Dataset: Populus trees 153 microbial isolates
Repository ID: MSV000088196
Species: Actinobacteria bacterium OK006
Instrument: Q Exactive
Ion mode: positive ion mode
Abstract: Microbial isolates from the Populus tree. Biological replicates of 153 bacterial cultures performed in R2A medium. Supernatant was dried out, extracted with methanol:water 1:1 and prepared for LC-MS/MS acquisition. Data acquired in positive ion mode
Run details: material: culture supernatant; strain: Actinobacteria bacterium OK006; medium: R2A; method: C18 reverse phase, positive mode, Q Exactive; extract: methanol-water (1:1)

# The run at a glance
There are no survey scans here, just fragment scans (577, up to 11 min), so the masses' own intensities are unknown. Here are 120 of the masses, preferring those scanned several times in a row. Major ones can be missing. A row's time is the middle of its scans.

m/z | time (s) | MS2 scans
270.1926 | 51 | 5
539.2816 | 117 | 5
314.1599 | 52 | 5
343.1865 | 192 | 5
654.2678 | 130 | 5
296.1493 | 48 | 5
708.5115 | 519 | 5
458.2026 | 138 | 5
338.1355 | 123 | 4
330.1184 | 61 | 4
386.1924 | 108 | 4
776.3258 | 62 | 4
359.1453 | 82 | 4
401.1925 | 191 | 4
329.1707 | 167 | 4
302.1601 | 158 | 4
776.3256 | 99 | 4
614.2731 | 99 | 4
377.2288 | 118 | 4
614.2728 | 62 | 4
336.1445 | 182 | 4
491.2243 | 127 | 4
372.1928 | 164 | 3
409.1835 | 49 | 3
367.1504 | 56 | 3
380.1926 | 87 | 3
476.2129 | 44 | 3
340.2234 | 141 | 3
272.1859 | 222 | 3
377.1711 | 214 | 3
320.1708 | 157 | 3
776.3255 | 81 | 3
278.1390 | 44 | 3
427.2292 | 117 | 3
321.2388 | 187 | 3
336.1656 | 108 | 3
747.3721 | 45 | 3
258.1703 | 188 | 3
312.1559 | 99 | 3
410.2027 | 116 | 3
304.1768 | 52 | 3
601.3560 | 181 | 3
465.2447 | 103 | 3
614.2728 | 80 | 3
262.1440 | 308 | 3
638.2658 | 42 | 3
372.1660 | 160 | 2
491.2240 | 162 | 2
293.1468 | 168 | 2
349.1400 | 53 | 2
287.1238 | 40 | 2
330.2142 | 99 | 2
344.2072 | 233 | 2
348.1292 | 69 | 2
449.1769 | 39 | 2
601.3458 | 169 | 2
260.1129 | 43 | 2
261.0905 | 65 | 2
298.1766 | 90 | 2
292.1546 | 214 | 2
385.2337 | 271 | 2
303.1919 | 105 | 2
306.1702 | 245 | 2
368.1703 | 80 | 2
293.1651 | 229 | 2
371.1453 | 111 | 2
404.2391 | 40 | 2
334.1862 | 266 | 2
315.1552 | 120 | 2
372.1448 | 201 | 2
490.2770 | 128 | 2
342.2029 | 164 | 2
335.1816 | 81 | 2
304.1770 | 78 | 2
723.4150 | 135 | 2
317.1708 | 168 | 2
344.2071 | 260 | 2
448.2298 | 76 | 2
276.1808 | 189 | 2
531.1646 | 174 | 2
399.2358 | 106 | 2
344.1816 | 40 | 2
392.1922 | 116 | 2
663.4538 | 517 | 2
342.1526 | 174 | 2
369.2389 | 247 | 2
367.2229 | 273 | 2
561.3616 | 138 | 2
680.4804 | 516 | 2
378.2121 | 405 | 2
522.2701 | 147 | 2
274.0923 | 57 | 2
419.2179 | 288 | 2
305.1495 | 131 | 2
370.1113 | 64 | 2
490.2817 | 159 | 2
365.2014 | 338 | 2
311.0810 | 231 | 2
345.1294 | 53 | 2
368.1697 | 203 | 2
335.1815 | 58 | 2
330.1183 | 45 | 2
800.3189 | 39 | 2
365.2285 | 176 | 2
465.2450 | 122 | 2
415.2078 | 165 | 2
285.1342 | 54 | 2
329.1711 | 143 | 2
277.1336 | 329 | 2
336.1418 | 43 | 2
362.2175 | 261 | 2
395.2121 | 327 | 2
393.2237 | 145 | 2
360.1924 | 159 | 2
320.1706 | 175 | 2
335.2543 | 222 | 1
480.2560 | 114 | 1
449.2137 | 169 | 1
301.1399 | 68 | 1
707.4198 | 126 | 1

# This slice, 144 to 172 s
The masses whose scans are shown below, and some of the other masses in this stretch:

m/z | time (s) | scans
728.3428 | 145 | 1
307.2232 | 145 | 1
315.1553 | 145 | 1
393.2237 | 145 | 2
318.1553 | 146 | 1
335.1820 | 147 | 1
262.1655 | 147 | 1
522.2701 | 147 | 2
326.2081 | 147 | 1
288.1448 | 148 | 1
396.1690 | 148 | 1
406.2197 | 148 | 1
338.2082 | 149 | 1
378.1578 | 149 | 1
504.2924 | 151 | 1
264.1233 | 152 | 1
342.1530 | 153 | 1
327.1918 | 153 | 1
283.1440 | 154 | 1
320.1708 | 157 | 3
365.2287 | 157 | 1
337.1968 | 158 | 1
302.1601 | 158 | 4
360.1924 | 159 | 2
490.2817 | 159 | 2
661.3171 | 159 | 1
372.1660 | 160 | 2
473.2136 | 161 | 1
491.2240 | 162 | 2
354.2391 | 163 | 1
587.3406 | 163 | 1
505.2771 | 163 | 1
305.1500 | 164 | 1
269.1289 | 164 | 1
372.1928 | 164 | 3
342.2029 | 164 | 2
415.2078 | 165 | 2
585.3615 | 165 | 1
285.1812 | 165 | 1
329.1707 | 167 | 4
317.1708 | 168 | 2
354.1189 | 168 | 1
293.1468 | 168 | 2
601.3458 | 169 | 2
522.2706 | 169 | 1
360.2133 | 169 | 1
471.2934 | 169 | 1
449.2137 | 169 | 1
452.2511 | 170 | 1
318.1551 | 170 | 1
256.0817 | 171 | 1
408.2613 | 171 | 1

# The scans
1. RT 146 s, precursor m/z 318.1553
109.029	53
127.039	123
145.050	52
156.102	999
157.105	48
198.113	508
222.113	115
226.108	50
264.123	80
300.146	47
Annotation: Tentative composition C14H24NO7+.
Assigned peaks:
- m/z 109.029 C6H5O2+
- m/z 127.039 C6H7O3+
- m/z 145.050 C6H9O4+
- m/z 156.102 C8H14NO2+
- m/z 198.113 C10H16NO3+
- m/z 222.113 C12H16NO3+
- m/z 226.108 C11H16NO4+ (C3H8O3 lost)
- m/z 264.123 C14H18NO4+ (3 H2O lost)

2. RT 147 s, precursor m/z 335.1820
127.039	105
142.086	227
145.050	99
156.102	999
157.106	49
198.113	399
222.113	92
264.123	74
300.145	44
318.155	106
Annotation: Tentative composition C14H27N2O7+. Another ion of the same compound would help confirm this.
Assigned peaks:
- m/z 127.039 C6H7O3+
- m/z 142.086 C7H12NO2+
- m/z 145.050 C6H9O4+
- m/z 156.102 C8H14NO2+
- m/z 198.113 C10H16NO3+
- m/z 222.113 C12H16NO3+
- m/z 264.123 C14H18NO4+
- m/z 300.145 C14H22NO6+ (H2O + NH3 lost)
- m/z 318.155 C14H24NO7+ (NH3 lost)

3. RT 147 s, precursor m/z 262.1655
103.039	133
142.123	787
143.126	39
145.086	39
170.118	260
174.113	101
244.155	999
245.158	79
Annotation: C12H24NO5+; most likely C12H23NO5 as [M+H]+. No structure assigned. Class: Carboxylic acids and derivatives.
Ranked candidates for C12H23NO5 [M+H]+:
- CCCC(=O)NC(C(=O)OCC(O)CO)C(C)C (in silico), p=20%
- other, p=80%
Assigned peaks:
- m/z 103.039 C4H7O3+
- m/z 142.123 C8H16NO+
- m/z 170.118 C9H16NO2+ (C3H8O3 lost)
- m/z 174.113 C8H16NO3+ (C4H8O2 lost)
- m/z 244.155 C12H22NO4+ (H2O lost)

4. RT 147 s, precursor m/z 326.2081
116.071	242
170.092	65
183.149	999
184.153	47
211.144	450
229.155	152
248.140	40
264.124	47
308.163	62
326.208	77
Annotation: C16H28N3O4+; most likely C16H27N3O4 as [M+H]+. No structure assigned.
Ranked candidates for C16H27N3O4 [M+H]+:
- Pro-Ile-Pro, CCC(C)C(NC(=O)C1CCCN1)C(=O)N1CCCC1C(=O)O, p=47%
- Pro-Leu-Pro, CC(C)CC(NC(=O)C1CCCN1)C(=O)N1CCCC1C(=O)O, p=14%
- other, p=39%
Assigned peaks:
- m/z 116.071 C5H10NO2+
- m/z 170.092 C7H12N3O2+
- m/z 183.149 C10H19N2O+
- m/z 211.144 C11H19N2O2+
- m/z 229.155 C11H21N2O3+ (C5H7NO lost)
- m/z 326.208 C16H28N3O4+ (precursor)

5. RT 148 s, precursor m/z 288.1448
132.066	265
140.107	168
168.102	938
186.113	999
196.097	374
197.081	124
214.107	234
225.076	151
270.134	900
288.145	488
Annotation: C13H22NO6+; most likely C13H21NO6 as [M+H]+. No structure assigned.
Assigned peaks:
- m/z 132.066 C5H10NO3+
- m/z 140.107 C8H14NO+
- m/z 168.102 C9H14NO2+
- m/z 186.113 C9H16NO3+
- m/z 196.097 C10H14NO3+ (C3H8O3 lost)
- m/z 197.081 C10H13O4+ (C3H9NO2 lost)
- m/z 214.107 C10H16NO4+ (C3H6O2 lost)
- m/z 225.076 C11H13O5+
- m/z 270.134 C13H20NO5+ (H2O lost)
- m/z 288.145 C13H22NO6+ (precursor)

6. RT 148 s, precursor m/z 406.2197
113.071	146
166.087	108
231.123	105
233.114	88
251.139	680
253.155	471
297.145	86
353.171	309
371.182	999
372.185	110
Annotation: Tentative composition C18H28N7O4+.
Assigned peaks:
- m/z 113.071 C5H9N2O+
- m/z 166.087 C9H12NO2+
- m/z 231.123 C10H13N7+•
- m/z 251.139 C13H19N2O3+
- m/z 253.155 C13H21N2O3+
- m/z 297.145 C15H17N6O+
- m/z 353.171 C18H21N6O2+ (2 H2O + NH3 lost)
- m/z 371.182 C18H23N6O3+ (H2O + NH3 lost)

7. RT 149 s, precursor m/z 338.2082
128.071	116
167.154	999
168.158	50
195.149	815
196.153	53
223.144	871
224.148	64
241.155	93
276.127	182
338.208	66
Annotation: C17H28N3O4+; most likely C17H27N3O4 as [M+H]+. No structure assigned. Class: Carboxylic acids and derivatives.
Assigned peaks:
- m/z 128.071 C6H10NO2+
- m/z 167.154 C10H19N2+
- m/z 195.149 C11H19N2O+
- m/z 223.144 C12H19N2O2+
- m/z 241.155 C12H21N2O3+ (C5H7NO lost)
- m/z 338.208 C17H28N3O4+ (precursor)

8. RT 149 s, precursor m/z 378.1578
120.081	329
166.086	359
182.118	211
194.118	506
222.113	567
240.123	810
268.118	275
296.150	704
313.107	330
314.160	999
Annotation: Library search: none. Ranked ion formulas (unconfirmed): C16H28NO7S+ 0.85. If right, neutral C16H27NO7S, [M+H]+. Assuming C16H28NO7S+: assigned ions: 314.160 C15H24NO6+, 296.150 C15H22NO5+, 268.118 C13H18NO5+, 240.123 C12H18NO4+, 222.113 C12H16NO3+, 194.118 C11H16NO2+, 182.118 C10H16NO2+, 166.086 C9H12NO2+, 120.081 C8H10N+.

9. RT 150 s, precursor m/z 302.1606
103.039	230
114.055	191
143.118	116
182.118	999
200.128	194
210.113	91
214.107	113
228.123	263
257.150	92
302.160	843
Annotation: Ion formula C14H24NO6+; adduct and structure open.
Assigned peaks:
- m/z 103.039 C4H7O3+
- m/z 114.055 C5H8NO2+
- m/z 182.118 C10H16NO2+
- m/z 200.128 C10H18NO3+
- m/z 210.113 C11H16NO3+ (C3H8O3 lost)
- m/z 214.107 C10H16NO4+ (C4H8O2 lost)
- m/z 228.123 C11H18NO4+ (C3H6O2 lost)
- m/z 302.160 C14H24NO6+ (precursor)

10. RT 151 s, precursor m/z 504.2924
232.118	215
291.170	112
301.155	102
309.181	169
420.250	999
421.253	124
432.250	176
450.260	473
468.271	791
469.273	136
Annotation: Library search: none. Formula: undetermined. Mass differences fit 2 H2O to 468.271, 3 H2O to 450.260.

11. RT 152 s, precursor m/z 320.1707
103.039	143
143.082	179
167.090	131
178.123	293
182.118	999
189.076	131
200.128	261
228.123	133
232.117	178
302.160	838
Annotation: C14H26NO7+; most likely C14H25NO7 as [M+H]+. No structure assigned. Class: Carboxylic acids and derivatives.
Assigned peaks:
- m/z 103.039 C4H7O3+
- m/z 178.123 C11H16NO+
- m/z 182.118 C10H16NO2+
- m/z 189.076 C8H13O5+
- m/z 200.128 C10H18NO3+
- m/z 228.123 C11H18NO4+ (C3H8O3 lost)
- m/z 302.160 C14H24NO6+ (H2O lost)

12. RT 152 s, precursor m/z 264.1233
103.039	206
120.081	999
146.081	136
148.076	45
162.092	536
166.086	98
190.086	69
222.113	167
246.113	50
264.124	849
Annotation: Ion formula C14H18NO4+; adduct and structure open. Class: Carboxylic acids and derivatives.
Assigned peaks:
- m/z 103.039 C4H7O3+
- m/z 120.081 C8H10N+
- m/z 146.081 C6H12NO3+
- m/z 148.076 C9H10NO+
- m/z 162.092 C10H12NO+
- m/z 166.086 C9H12NO2+ (C5H6O2 lost)
- m/z 190.086 C11H12NO2+ (C3H6O2 lost)
- m/z 222.113 C12H16NO3+ (C2H2O lost)
- m/z 246.113 C14H16NO3+ (H2O lost)
- m/z 264.124 C14H18NO4+ (precursor)

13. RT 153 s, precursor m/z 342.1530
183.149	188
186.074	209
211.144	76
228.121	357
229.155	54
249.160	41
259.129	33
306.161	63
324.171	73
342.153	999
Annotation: Comes out with scan 11, and the two masses fit one molecule, C14H25NO7, as [M+H]+ there and [M+Na]+ here. That would make the ion C14H25NNaO7+.
Assigned peaks:
- m/z 186.074 C6H13NNaO4+
- m/z 228.121 C9H19NNaO4+
- m/z 342.153 C14H25NNaO7+ (precursor)

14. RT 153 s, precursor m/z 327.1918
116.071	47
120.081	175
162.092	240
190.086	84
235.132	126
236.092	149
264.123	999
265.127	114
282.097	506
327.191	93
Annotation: Tentative composition C16H27N2O5+. This spectrum alone may not be enough to confirm it.
Assigned peaks:
- m/z 116.071 C5H10NO2+
- m/z 120.081 C8H10N+
- m/z 162.092 C10H12NO+
- m/z 264.123 C14H18NO4+
- m/z 327.191 C16H27N2O5+ (precursor)

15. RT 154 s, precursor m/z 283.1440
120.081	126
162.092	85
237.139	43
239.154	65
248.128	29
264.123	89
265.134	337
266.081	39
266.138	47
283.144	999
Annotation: C17H19N2O2+; most likely C17H18N2O2 as [M+H]+. No structure assigned.
Assigned peaks:
- m/z 120.081 C8H10N+
- m/z 162.092 C10H12NO+
- m/z 237.139 C16H17N2+ (CH2O2 lost)
- m/z 239.154 C16H19N2+ (CO2 lost)
- m/z 265.134 C17H17N2O+ (H2O lost)
- m/z 283.144 C17H19N2O2+ (precursor)

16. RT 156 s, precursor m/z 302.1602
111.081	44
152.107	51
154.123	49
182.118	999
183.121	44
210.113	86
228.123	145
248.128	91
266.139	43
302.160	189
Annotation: Appears at about the same time as scan 11, and the two masses fit one molecule, C14H25NO7, as [M+H]+ there and [M+H-H2O]+ here. So this ion is probably C14H24NO6+.
Assigned peaks:
- m/z 111.081 C7H11O+
- m/z 152.107 C9H14NO+
- m/z 154.123 C9H16NO+
- m/z 182.118 C10H16NO2+
- m/z 210.113 C11H16NO3+ (C3H8O3 lost)
- m/z 228.123 C11H18NO4+ (C3H6O2 lost)
- m/z 248.128 C14H18NO3+ (3 H2O lost)
- m/z 266.139 C14H20NO4+ (2 H2O lost)
- m/z 302.160 C14H24NO6+ (precursor)

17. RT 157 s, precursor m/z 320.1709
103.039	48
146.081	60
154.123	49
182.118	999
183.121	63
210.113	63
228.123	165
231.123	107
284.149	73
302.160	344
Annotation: C14H26NO7+; most likely C14H25NO7 as [M+H]+. No structure assigned. Class: Carboxylic acids and derivatives.
Assigned peaks:
- m/z 103.039 C4H7O3+
- m/z 146.081 C6H12NO3+
- m/z 154.123 C9H16NO+
- m/z 182.118 C10H16NO2+
- m/z 210.113 C11H16NO3+
- m/z 228.123 C11H18NO4+ (C3H8O3 lost)
- m/z 231.123 C11H19O5+ (C3H7NO2 lost)
- m/z 284.149 C14H22NO5+ (2 H2O lost)
- m/z 302.160 C14H24NO6+ (H2O lost)

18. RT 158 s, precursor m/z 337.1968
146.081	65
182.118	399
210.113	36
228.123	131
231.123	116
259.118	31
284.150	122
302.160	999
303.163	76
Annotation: Elutes with scan 11, and the two masses fit one molecule, C14H25NO7, as [M+H]+ there and [M+NH4]+ here. The ion is then C14H29N2O7+.
Assigned peaks:
- m/z 146.081 C6H12NO3+
- m/z 182.118 C10H16NO2+
- m/z 228.123 C11H18NO4+
- m/z 231.123 C11H19O5+
- m/z 284.150 C14H22NO5+ (2 H2O + NH3 lost)
- m/z 302.160 C14H24NO6+ (H2O + NH3 lost)

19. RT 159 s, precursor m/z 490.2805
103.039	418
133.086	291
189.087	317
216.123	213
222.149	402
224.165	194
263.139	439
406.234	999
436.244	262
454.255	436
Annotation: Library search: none. Formula: undetermined. Fragments with one fitting formula: 133.086 C6H13O3+, 103.039 C4H7O3+.

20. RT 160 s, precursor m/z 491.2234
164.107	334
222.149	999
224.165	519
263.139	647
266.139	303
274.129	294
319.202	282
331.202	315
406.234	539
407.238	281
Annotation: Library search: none. Formula: undetermined. Fragments with one fitting formula: 164.107 C10H14NO+.

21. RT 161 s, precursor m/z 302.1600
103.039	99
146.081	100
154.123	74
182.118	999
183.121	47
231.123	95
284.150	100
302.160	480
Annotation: Appears at about the same time as scan 11, and the two masses fit one molecule, C14H25NO7, as [M+H]+ there and [M+H-H2O]+ here. So this ion is probably C14H24NO6+.
Assigned peaks:
- m/z 103.039 C4H7O3+
- m/z 146.081 C6H12NO3+
- m/z 154.123 C9H16NO+
- m/z 182.118 C10H16NO2+
- m/z 231.123 C11H19O5+ (C3H5NO lost)
- m/z 284.150 C14H22NO5+ (H2O lost)
- m/z 302.160 C14H24NO6+ (precursor)

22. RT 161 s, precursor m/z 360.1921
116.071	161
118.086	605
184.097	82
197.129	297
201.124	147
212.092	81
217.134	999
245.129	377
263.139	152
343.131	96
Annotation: [M+H]+ of C19H25N3O4; a weak lead is Pro-Phe-Pro, O=C(NC(Cc1ccccc1)C(=O)N1CCCC1C(=O)O)C1CCCN1 or something close to it. Class: Polypeptides.
Ranked candidates for C19H25N3O4 [M+H]+:
- Pro-Phe-Pro, O=C(NC(Cc1ccccc1)C(=O)N1CCCC1C(=O)O)C1CCCN1, p=28%
- Phe-Pro-Pro, NC(Cc1ccccc1)C(=O)N1CCCC1C(=O)N1CCCC1C(=O)O, p=22%
- other, p=50%
Assigned peaks:
- m/z 116.071 C5H10NO2+
- m/z 118.086 C5H12NO2+
- m/z 184.097 C9H14NO3+
- m/z 197.129 C10H17N2O2+
- m/z 201.124 C9H17N2O3+
- m/z 212.092 C10H14NO4+
- m/z 217.134 C13H17N2O+
- m/z 245.129 C14H17N2O2+
- m/z 263.139 C14H19N2O3+ (C5H7NO lost)

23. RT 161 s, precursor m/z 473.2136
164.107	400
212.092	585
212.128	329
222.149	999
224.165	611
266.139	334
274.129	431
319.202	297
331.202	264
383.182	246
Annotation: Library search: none. Ranked ion formulas (unconfirmed): C21H33N2O10+ 0.53; C22H37N2O5S2+ 0.13. Assuming C21H33N2O10+: assigned product ions: 383.182 C18H27N2O7+, 331.202 C19H27N2O3+, 319.202 C18H27N2O3+, 274.129 C12H20NO6+, 266.139 C14H20NO4+, 224.165 C13H22NO2+, 222.149 C13H20NO2+, 212.128 C11H18NO3+, 212.092 C10H14NO4+, 164.107 C10H14NO+.

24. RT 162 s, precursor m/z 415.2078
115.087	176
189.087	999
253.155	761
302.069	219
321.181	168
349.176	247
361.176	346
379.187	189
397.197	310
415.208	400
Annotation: C19H31N2O8+; most likely C19H30N2O8 as [M+H]+. No structure assigned.
Assigned peaks:
- m/z 115.087 C5H11N2O+
- m/z 189.087 C7H13N2O4+
- m/z 253.155 C13H21N2O3+
- m/z 321.181 C17H25N2O4+ (C2H6O4 lost)
- m/z 349.176 C18H25N2O5+
- m/z 361.176 C19H25N2O5+ (3 H2O lost)
- m/z 379.187 C19H27N2O6+ (2 H2O lost)
- m/z 397.197 C19H29N2O7+ (H2O lost)
- m/z 415.208 C19H31N2O8+ (precursor)

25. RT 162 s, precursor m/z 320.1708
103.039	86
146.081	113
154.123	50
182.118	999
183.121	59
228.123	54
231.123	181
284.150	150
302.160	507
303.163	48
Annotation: C14H26NO7+; most likely C14H25NO7 as [M+H]+. No structure assigned. Class: Carboxylic acids and derivatives.
Assigned peaks:
- m/z 103.039 C4H7O3+
- m/z 146.081 C6H12NO3+
- m/z 154.123 C9H16NO+
- m/z 182.118 C10H16NO2+
- m/z 228.123 C11H18NO4+ (C3H8O3 lost)
- m/z 231.123 C11H19O5+ (C3H7NO2 lost)
- m/z 284.150 C14H22NO5+ (2 H2O lost)
- m/z 302.160 C14H24NO6+ (H2O lost)

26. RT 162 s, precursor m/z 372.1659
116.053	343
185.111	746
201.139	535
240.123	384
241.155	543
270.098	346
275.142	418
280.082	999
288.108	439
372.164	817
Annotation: Ion formula C17H26NO8+; adduct and structure open. This scan alone may not settle the call. Some main peaks are unassigned, so the spectrum may be mixed.

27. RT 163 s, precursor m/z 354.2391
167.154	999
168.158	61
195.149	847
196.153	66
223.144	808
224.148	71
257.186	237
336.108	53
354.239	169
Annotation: C18H32N3O4+; most likely C18H31N3O4 as [M+H]+. No structure assigned. Class: Carboxylic acids and derivatives.
Assigned peaks:
- m/z 167.154 C10H19N2+
- m/z 195.149 C11H19N2O+
- m/z 223.144 C12H19N2O2+
- m/z 257.186 C13H25N2O3+ (C5H7NO lost)
- m/z 354.239 C18H32N3O4+ (precursor)

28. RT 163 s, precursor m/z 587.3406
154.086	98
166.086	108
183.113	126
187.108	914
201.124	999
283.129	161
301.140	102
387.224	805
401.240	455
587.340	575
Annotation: Neutral formula C26H46N6O9 ([M+H]+); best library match desmethylenylnocardamine, SMILES O=C1CCC(=O)N(O)CCCCCNC(=O)CCC(=O)N(O)CCCCNC(=O)CCC(=O)N(O)CCCCCN1. Compound class: Macrolactams.
Assigned peaks:
- m/z 154.086 C8H12NO2+
- m/z 166.086 C9H12NO2+
- m/z 183.113 C9H15N2O2+
- m/z 187.108 C8H15N2O3+
- m/z 201.124 C9H17N2O3+
- m/z 283.129 C13H19N2O5+
- m/z 301.140 C13H21N2O6+
- m/z 387.224 C17H31N4O6+
- m/z 401.240 C18H33N4O6+
- m/z 587.340 C26H47N6O9+ (precursor)

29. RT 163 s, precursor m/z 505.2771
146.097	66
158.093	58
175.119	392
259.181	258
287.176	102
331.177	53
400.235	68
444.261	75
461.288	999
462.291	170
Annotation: C24H37N6O6+; most likely C24H36N6O6 as [M+H]+. No structure assigned.
Assigned peaks:
- m/z 146.097 C10H12N+
- m/z 158.093 C6H12N3O2+
- m/z 175.119 C6H15N4O2+
- m/z 259.181 C16H23N2O+
- m/z 287.176 C17H23N2O2+
- m/z 331.177 C17H23N4O3+
- m/z 400.235 C21H30N5O3+
- m/z 444.261 C23H34N5O4+ (CH3NO2 lost)
- m/z 461.288 C23H37N6O4+ (CO2 lost)

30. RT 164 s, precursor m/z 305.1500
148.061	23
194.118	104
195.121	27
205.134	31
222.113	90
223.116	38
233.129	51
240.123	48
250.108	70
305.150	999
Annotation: Tentative composition C16H21N2O4+.
Assigned peaks:
- m/z 148.061 C5H10NO4+
- m/z 194.118 C11H16NO2+
- m/z 205.134 C12H17N2O+
- m/z 222.113 C12H16NO3+ (C4H5NO lost)
- m/z 233.129 C13H17N2O2+ (C3H4O2 lost)
- m/z 240.123 C12H18NO4+ (C4H3N lost)
- m/z 250.108 C13H16NO4+ (C3H5N lost)
- m/z 305.150 C16H21N2O4+ (precursor)

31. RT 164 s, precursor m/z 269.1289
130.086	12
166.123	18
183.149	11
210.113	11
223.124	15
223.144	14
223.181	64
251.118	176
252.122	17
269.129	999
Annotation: Tentative composition C16H17N2O2+.
Assigned peaks:
- m/z 130.086 C6H12NO2+
- m/z 223.124 C15H15N2+ (CH2O2 lost)
- m/z 251.118 C16H15N2O+ (H2O lost)
- m/z 269.129 C16H17N2O2+ (precursor)

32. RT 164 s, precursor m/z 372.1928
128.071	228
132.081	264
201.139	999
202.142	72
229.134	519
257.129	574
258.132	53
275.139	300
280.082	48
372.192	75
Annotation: C20H26N3O4+; most likely C20H25N3O4 as [M+H]+. No structure assigned. Class: Carboxylic acids and derivatives.
Assigned peaks:
- m/z 128.071 C6H10NO2+
- m/z 132.081 C9H10N+
- m/z 201.139 C13H17N2+
- m/z 229.134 C14H17N2O+
- m/z 257.129 C15H17N2O2+
- m/z 275.139 C15H19N2O3+ (C5H7NO lost)
- m/z 372.192 C20H26N3O4+ (precursor)

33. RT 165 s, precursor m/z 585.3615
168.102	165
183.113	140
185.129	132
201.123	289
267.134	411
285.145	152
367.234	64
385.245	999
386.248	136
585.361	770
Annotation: Neutral formula C27H48N6O8 ([M+H]+); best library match dehydroxynocardamine, SMILES O=C1CCC(=O)NCCCCCN(O)C(=O)CCC(=O)NCCCCCN(O)C(=O)CCC(=O)NCCCCCN1. (Macrolactams).
Assigned peaks:
- m/z 168.102 C9H14NO2+
- m/z 183.113 C9H15N2O2+
- m/z 185.129 C9H17N2O2+
- m/z 201.123 C9H17N2O3+
- m/z 267.134 C13H19N2O4+
- m/z 285.145 C13H21N2O5+
- m/z 367.234 C18H31N4O4+
- m/z 385.245 C18H33N4O5+
- m/z 585.361 C27H49N6O8+ (precursor)

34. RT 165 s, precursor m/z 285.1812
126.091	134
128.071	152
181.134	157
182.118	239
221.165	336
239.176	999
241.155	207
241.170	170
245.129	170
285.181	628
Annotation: Ion formula C14H25N2O4+; adduct and structure open.
Assigned peaks:
- m/z 126.091 C7H12NO+
- m/z 128.071 C6H10NO2+
- m/z 181.134 C10H17N2O+
- m/z 182.118 C10H16NO2+
- m/z 221.165 C13H21N2O+ (CH2O2 + H2O lost)
- m/z 239.176 C13H23N2O2+ (CH2O2 lost)
- m/z 241.155 C12H21N2O3+ (C2H4O lost)
- m/z 285.181 C14H25N2O4+ (precursor)

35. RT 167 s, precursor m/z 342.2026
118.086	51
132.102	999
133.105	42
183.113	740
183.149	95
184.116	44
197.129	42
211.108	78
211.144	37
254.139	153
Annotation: C16H28N3O5+; most likely C16H27N3O5 as [M+H]+. No structure assigned.
Assigned peaks:
- m/z 118.086 C5H12NO2+
- m/z 132.102 C6H14NO2+
- m/z 183.113 C9H15N2O2+
- m/z 183.149 C10H19N2O+
- m/z 197.129 C10H17N2O2+
- m/z 211.108 C10H15N2O3+
- m/z 254.139 C13H20NO4+ (C3H8N2O lost)

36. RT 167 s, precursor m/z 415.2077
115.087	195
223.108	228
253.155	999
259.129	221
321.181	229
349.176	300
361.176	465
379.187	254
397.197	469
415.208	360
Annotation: C19H31N2O8+; most likely C19H30N2O8 as [M+H]+. No structure assigned.
Assigned peaks:
- m/z 115.087 C5H11N2O+
- m/z 223.108 C11H15N2O3+
- m/z 253.155 C13H21N2O3+
- m/z 259.129 C11H19N2O5+
- m/z 321.181 C17H25N2O4+ (C2H6O4 lost)
- m/z 349.176 C18H25N2O5+
- m/z 361.176 C19H25N2O5+ (3 H2O lost)
- m/z 379.187 C19H27N2O6+ (2 H2O lost)
- m/z 397.197 C19H29N2O7+ (H2O lost)
- m/z 415.208 C19H31N2O8+ (precursor)

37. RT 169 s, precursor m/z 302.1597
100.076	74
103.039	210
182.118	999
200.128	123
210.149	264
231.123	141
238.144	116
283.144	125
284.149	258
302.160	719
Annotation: This mass peaks at the same time as that of scan 11, and the two masses fit one molecule, C14H25NO7, as [M+H]+ there and [M+H-H2O]+ here. So this ion is probably C14H24NO6+.
Assigned peaks:
- m/z 100.076 C5H10NO+
- m/z 103.039 C4H7O3+
- m/z 182.118 C10H16NO2+
- m/z 200.128 C10H18NO3+
- m/z 210.149 C12H20NO2+ (C2H4O4 lost)
- m/z 231.123 C11H19O5+ (C3H5NO lost)
- m/z 238.144 C13H20NO3+ (CH2O2 + H2O lost)
- m/z 284.149 C14H22NO5+ (H2O lost)
- m/z 302.160 C14H24NO6+ (precursor)

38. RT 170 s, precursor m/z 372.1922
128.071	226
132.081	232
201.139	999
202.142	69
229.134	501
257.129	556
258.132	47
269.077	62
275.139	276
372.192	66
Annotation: C20H26N3O4+; most likely C20H25N3O4 as [M+H]+. No structure assigned. Class: Carboxylic acids and derivatives.
Assigned peaks:
- m/z 128.071 C6H10NO2+
- m/z 132.081 C9H10N+
- m/z 201.139 C13H17N2+
- m/z 229.134 C14H17N2O+
- m/z 257.129 C15H17N2O2+
- m/z 275.139 C15H19N2O3+ (C5H7NO lost)
- m/z 372.192 C20H26N3O4+ (precursor)

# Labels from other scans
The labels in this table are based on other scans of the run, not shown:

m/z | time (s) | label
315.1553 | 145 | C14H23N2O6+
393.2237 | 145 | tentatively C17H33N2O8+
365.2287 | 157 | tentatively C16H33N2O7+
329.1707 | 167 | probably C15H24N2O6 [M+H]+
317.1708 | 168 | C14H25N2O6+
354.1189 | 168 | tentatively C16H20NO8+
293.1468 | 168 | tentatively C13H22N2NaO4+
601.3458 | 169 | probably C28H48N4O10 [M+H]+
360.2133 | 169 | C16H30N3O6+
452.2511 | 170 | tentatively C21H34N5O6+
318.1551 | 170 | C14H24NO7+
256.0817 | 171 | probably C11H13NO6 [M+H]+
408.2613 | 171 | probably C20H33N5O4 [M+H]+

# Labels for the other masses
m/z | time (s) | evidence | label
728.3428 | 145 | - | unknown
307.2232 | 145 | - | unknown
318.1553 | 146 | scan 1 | tentatively C14H24NO7+
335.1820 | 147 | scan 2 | tentatively C14H27N2O7+
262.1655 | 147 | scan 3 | probably C12H23NO5 [M+H]+
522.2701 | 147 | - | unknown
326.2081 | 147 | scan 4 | probably C16H27N3O4 [M+H]+
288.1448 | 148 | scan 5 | probably C13H21NO6 [M+H]+
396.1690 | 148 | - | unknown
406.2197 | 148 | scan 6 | tentatively C18H28N7O4+
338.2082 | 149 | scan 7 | probably C17H27N3O4 [M+H]+
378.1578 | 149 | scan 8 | unknown
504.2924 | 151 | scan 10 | unknown
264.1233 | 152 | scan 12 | C14H18NO4+
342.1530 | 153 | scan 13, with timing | probably [M+Na]+ of the molecule that gives 320.1708 (C14H25NO7)
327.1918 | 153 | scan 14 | tentatively C16H27N2O5+
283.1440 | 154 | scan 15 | probably C17H18N2O2 [M+H]+
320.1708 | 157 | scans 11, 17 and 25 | probably C14H25NO7 [M+H]+
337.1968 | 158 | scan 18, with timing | probably [M+NH4]+ of the molecule that gives 320.1708 (C14H25NO7)
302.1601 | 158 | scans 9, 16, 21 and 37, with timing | probably [M+H-H2O]+ of the molecule that gives 320.1708 (C14H25NO7)
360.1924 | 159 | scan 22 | tentatively Pro-Phe-Pro or an isomer, C19H25N3O4 [M+H]+
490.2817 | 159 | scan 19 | unknown
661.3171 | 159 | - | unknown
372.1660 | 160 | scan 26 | probably C17H26NO8+ (the spectrum may be mixed)
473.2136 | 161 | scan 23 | unknown
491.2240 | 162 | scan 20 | unknown
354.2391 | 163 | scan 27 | probably C18H31N3O4 [M+H]+
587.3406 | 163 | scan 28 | putatively desmethylenylnocardamine, C26H46N6O9 [M+H]+
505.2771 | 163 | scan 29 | probably C24H36N6O6 [M+H]+
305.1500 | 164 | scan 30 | tentatively C16H21N2O4+
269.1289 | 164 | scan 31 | tentatively C16H17N2O2+
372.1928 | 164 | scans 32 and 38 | probably C20H25N3O4 [M+H]+
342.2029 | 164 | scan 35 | probably C16H27N3O5 [M+H]+
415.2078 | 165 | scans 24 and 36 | probably C19H30N2O8 [M+H]+
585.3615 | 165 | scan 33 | putatively dehydroxynocardamine, C27H48N6O8 [M+H]+
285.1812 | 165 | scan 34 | C14H25N2O4+
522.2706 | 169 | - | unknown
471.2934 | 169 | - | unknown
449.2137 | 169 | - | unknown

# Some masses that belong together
- At 157 s, 4 masses probably come from one molecule, C14H25NO7: 320.1708 [M+H]+, 342.1530 [M+Na]+, 337.1968 [M+NH4]+ and 302.1601 [M+H-H2O]+.